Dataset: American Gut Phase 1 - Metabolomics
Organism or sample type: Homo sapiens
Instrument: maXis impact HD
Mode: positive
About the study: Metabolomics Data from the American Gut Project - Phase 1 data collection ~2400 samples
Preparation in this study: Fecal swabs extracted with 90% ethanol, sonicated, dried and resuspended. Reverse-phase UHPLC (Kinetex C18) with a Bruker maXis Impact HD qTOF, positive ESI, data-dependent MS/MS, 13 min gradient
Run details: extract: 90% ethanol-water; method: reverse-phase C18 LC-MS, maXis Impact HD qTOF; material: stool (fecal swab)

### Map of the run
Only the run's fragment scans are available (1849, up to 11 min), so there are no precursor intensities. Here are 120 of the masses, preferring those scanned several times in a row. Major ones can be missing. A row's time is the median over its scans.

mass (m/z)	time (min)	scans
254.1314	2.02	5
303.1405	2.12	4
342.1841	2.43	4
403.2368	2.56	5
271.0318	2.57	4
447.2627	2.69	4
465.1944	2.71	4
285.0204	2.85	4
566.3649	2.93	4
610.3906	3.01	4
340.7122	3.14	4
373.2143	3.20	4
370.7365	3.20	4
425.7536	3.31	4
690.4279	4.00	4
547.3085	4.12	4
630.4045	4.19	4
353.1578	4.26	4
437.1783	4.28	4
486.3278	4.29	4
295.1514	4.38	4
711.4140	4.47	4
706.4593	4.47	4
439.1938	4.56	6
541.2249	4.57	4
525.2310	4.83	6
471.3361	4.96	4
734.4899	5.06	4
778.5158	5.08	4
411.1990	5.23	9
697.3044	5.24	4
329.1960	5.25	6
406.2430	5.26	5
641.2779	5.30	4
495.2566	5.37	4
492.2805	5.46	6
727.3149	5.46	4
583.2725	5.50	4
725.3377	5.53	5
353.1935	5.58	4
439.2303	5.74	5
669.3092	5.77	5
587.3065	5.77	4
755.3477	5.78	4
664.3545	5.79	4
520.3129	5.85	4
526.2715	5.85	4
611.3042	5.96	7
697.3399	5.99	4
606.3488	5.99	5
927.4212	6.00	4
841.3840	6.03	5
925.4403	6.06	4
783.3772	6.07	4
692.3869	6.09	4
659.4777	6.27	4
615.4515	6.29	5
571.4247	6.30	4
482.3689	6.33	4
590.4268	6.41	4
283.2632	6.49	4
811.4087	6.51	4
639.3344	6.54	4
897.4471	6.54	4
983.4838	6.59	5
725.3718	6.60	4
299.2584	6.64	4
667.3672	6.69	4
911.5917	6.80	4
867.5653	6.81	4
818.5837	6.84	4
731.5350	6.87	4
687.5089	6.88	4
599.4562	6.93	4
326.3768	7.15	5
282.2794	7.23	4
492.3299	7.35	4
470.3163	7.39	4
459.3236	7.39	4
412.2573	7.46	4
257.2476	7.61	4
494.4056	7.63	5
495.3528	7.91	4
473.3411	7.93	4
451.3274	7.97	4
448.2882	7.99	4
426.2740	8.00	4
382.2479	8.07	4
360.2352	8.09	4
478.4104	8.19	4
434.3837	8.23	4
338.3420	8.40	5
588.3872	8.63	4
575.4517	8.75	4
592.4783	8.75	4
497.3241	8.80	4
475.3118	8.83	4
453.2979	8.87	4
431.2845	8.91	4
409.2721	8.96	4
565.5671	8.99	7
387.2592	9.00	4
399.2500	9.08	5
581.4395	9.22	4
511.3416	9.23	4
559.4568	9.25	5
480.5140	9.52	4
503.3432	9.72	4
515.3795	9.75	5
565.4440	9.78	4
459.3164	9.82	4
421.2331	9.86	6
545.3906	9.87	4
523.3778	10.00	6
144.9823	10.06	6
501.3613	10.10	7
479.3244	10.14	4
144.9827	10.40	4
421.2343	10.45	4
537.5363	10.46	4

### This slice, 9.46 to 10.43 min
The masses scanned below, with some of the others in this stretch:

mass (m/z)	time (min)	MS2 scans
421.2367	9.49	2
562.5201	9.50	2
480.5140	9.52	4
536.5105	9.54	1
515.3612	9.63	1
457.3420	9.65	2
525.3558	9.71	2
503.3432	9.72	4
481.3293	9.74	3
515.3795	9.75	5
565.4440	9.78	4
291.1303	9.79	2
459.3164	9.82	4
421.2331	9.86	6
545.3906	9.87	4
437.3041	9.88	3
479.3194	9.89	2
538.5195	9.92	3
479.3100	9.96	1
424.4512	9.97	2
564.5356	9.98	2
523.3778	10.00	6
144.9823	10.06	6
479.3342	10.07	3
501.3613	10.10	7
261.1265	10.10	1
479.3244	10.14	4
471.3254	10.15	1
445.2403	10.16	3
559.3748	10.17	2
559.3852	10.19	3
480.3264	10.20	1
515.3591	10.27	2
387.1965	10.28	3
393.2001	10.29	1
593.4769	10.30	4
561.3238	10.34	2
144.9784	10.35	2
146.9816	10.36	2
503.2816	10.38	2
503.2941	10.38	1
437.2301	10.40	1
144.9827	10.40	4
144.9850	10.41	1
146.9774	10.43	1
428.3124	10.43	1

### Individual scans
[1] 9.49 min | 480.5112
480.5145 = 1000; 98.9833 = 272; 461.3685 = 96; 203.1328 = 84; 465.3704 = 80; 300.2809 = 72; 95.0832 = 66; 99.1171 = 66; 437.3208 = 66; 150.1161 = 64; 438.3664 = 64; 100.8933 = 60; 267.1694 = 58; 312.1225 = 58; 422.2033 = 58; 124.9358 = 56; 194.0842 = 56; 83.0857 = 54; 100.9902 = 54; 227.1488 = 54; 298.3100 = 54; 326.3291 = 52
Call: Tentative composition C32H66NO+. This scan alone may not settle the call.

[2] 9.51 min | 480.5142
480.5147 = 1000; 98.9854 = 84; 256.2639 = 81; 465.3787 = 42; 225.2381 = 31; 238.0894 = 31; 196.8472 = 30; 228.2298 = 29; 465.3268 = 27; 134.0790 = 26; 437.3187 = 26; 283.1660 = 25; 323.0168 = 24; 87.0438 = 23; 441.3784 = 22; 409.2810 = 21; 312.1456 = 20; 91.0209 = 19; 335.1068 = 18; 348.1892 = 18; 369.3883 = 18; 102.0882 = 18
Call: Tentative composition C32H66NO+. This scan alone may not settle the call.

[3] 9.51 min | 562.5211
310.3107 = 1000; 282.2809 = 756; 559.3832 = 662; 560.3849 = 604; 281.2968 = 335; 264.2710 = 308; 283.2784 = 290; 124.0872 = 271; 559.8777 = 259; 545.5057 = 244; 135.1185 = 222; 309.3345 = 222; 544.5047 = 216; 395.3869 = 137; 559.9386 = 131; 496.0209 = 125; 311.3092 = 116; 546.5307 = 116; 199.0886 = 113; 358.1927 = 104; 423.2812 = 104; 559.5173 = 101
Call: Tentative composition C36H68NO3+.

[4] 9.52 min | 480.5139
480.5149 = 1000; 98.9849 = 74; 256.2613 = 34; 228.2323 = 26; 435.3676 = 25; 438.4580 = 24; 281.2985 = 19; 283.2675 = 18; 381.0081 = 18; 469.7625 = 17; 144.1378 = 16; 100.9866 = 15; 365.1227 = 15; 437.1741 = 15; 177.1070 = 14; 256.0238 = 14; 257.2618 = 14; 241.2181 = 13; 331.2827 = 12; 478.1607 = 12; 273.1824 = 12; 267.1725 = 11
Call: Tentative composition C32H66NO+. This scan alone may not settle the call.

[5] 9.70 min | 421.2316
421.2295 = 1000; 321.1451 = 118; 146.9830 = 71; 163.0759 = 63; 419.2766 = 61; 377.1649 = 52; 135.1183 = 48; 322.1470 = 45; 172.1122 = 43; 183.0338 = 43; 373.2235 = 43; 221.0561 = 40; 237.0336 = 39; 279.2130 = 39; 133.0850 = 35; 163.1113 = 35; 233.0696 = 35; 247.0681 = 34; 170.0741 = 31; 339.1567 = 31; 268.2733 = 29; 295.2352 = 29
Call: [M+Na]+ of C18H39O7P, probably Tri(butoxyethyl)phosphate, CCCCOCCOP(=O)(OCCOCCCC)OCCOCCCC.

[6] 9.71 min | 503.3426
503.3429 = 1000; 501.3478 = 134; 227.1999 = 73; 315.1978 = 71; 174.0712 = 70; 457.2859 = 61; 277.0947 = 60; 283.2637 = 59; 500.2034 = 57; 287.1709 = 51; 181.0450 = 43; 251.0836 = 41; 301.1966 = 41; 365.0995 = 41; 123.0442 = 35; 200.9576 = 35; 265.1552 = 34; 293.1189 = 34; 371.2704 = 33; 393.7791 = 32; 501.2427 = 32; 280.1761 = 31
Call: Small ions: 123.0442 C7H7O2+. No confident formula. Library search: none.

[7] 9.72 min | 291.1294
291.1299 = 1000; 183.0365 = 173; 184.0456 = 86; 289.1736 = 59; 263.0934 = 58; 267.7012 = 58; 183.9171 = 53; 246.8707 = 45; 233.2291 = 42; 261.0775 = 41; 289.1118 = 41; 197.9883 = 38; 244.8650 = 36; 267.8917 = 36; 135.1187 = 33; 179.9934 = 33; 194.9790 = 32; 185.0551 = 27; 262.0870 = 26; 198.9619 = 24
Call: The ion is C20H20P+.

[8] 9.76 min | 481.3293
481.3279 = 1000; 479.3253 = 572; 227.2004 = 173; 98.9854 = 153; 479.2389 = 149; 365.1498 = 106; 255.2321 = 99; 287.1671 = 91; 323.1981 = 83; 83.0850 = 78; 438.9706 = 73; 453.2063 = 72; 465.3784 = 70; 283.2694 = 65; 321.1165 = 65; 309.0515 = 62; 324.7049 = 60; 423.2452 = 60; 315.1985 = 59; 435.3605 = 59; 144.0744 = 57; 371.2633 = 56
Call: Small ions: 83.0850 C6H11+. No confident formula. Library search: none.

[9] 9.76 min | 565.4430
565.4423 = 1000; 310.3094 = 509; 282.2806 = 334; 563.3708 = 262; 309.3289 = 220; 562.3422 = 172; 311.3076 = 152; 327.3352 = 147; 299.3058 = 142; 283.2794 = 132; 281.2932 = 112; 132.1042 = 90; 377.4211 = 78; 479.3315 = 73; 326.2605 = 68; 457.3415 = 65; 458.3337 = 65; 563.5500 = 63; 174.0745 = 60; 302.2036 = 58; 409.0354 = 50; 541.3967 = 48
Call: Tentative composition C32H62NaO6+. Another ion of the same compound would help confirm this. Some main peaks are unassigned, so the spectrum may be mixed.

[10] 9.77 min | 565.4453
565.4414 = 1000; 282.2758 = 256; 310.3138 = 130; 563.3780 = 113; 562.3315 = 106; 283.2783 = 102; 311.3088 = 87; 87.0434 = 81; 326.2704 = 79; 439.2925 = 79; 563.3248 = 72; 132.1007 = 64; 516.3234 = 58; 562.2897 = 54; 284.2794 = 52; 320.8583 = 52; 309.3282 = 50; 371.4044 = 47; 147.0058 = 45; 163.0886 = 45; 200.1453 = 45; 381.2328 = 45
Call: Tentative composition C32H62NaO6+. Another ion of the same compound would help confirm this.

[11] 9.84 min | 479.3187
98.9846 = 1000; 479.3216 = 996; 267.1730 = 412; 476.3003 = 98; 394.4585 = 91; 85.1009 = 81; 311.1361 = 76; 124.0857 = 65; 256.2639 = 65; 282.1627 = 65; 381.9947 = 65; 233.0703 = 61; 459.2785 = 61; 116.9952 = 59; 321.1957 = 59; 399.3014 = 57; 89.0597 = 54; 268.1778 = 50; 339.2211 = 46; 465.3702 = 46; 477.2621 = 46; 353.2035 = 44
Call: Small ions: 89.0597 C4H9O2+, 85.1009 C6H13+. No confident formula. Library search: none.

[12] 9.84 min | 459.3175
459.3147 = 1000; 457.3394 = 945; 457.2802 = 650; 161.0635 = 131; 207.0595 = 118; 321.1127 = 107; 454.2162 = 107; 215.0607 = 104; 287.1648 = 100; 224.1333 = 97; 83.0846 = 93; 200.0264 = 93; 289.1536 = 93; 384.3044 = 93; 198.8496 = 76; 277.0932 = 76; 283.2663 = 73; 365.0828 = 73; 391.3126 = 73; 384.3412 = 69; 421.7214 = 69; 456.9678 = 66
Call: Small ions: 83.0846 C6H11+. No confident formula. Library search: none.

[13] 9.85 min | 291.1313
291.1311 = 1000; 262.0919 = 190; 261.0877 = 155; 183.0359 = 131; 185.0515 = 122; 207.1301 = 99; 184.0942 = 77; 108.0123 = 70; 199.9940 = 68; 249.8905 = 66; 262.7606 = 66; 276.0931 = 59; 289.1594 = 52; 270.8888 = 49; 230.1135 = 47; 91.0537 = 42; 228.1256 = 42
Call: Tentative composition C20H20P+. This scan alone may not settle the call.

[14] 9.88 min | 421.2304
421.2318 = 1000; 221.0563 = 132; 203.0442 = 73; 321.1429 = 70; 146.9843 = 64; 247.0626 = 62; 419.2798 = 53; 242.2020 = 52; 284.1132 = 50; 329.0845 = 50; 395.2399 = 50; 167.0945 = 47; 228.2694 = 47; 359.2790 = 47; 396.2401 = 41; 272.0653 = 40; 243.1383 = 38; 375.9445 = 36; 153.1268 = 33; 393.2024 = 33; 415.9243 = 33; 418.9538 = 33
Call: Tentative composition C18H39NaO7P+.

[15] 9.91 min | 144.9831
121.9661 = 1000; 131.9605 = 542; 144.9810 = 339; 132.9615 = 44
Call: Tentative composition C5H2N2NaS+. This scan alone may not settle the call. Some main peaks are unassigned, so the spectrum may be mixed.

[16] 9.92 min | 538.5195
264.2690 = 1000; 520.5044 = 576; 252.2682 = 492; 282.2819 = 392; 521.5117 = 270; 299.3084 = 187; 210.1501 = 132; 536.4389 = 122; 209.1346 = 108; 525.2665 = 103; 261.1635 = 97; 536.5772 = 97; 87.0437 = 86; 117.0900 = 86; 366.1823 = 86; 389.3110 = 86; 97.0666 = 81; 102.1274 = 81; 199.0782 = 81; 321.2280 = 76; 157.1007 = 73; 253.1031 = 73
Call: Probably Cer 34:1;O2, C34H67NO3, as [M+H]+.

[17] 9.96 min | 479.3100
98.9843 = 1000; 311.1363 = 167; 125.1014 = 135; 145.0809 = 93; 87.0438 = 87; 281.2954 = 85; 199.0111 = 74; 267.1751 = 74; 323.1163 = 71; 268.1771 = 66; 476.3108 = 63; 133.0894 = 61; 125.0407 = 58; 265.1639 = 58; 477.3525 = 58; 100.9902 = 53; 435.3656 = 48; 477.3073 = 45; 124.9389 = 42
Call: Tentative composition C24H48O7P+. This scan alone may not settle the call. Estimated probability 0.59.
Assigned peaks:
- 98.9843 = H4O4P+
- 87.0438 = C4H7O2+

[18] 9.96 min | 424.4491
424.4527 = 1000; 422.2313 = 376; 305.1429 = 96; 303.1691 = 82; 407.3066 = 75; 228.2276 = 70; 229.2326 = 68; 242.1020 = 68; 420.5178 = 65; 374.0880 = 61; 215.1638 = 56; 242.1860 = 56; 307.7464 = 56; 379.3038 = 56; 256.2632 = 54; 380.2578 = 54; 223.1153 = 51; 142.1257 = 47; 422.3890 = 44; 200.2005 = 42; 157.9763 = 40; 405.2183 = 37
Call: Tentative composition C28H58NO+. This scan alone may not settle the call.

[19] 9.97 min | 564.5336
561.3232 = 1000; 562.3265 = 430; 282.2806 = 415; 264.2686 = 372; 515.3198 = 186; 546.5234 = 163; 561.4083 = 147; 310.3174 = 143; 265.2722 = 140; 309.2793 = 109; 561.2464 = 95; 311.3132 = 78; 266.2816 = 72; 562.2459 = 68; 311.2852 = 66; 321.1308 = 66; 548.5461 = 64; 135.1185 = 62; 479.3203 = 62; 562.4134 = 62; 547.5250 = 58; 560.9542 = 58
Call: Fragments are those of a ceramide. Mass fits Cer 18:1;O2/18:1, C36H69NO3, as [M+H]+.
Assigned peaks:
- 546.5234 = C36H68NO2+ loss of H2O
- 309.2793 = C20H37O2+
- 264.2686 = C18H34N+

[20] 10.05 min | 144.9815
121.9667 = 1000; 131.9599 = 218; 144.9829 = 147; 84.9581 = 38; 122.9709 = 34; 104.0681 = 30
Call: Reads as inorganic or metal-containing ion. Estimated probability 0.80.

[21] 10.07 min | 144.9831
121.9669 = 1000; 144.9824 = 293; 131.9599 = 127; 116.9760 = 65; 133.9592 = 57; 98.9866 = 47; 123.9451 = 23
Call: Reads as inorganic or metal-containing ion. Estimated probability 0.80.

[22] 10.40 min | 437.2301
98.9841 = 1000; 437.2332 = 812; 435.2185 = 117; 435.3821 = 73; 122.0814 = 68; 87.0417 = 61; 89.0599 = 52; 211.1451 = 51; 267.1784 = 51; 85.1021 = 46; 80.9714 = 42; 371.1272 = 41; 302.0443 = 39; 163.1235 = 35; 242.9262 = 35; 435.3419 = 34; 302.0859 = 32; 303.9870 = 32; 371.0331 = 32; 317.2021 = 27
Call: Small ions: 122.0814 C4H12NO3+, 89.0599 C4H9O2+. No confident formula. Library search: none.

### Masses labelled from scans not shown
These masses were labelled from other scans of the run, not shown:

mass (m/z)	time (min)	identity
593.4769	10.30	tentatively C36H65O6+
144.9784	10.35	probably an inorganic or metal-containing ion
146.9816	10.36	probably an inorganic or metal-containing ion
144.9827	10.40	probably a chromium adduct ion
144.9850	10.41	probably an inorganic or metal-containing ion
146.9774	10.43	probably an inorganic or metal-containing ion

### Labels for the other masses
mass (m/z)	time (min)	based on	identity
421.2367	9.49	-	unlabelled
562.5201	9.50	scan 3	tentatively C36H68NO3+
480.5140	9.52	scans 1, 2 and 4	tentatively C32H66NO+
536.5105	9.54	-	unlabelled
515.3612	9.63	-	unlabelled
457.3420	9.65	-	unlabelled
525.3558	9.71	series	likely an ethoxylated polymer, one of a series 44.026 Da apart in neutral mass
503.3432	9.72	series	likely an ethoxylated polymer, one of a series 44.026 Da apart in neutral mass
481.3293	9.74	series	likely an ethoxylated polymer, one of a series 44.026 Da apart in neutral mass
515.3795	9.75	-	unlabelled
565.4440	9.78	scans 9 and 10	tentatively C32H62NaO6+ (the spectrum may be mixed)
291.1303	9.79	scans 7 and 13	probably C20H20P+
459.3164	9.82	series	likely an ethoxylated polymer, one of a series 44.026 Da apart in neutral mass
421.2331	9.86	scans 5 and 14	likely Tri(butoxyethyl)phosphate, C18H39O7P [M+Na]+, usually a lab contaminant
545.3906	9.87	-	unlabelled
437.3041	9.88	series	likely an ethoxylated polymer, one of a series 44.026 Da apart in neutral mass
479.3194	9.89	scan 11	unlabelled
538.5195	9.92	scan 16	likely Cer 34:1;O2, C34H67NO3 [M+H]+
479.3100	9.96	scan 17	tentatively C24H48O7P+
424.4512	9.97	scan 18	tentatively C28H58NO+
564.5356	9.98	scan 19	Cer 18:1;O2/18:1, C36H69NO3 [M+H]+
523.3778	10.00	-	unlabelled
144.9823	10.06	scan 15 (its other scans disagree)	tentatively C5H2N2NaS+ (the spectrum may be mixed)
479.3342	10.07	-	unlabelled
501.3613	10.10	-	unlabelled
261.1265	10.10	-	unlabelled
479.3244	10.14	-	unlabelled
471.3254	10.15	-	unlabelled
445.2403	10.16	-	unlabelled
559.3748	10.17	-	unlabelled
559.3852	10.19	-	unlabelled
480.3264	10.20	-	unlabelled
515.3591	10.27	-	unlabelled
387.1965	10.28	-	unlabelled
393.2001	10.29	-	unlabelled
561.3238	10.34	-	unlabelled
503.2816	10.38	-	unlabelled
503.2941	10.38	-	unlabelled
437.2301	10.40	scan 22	unlabelled
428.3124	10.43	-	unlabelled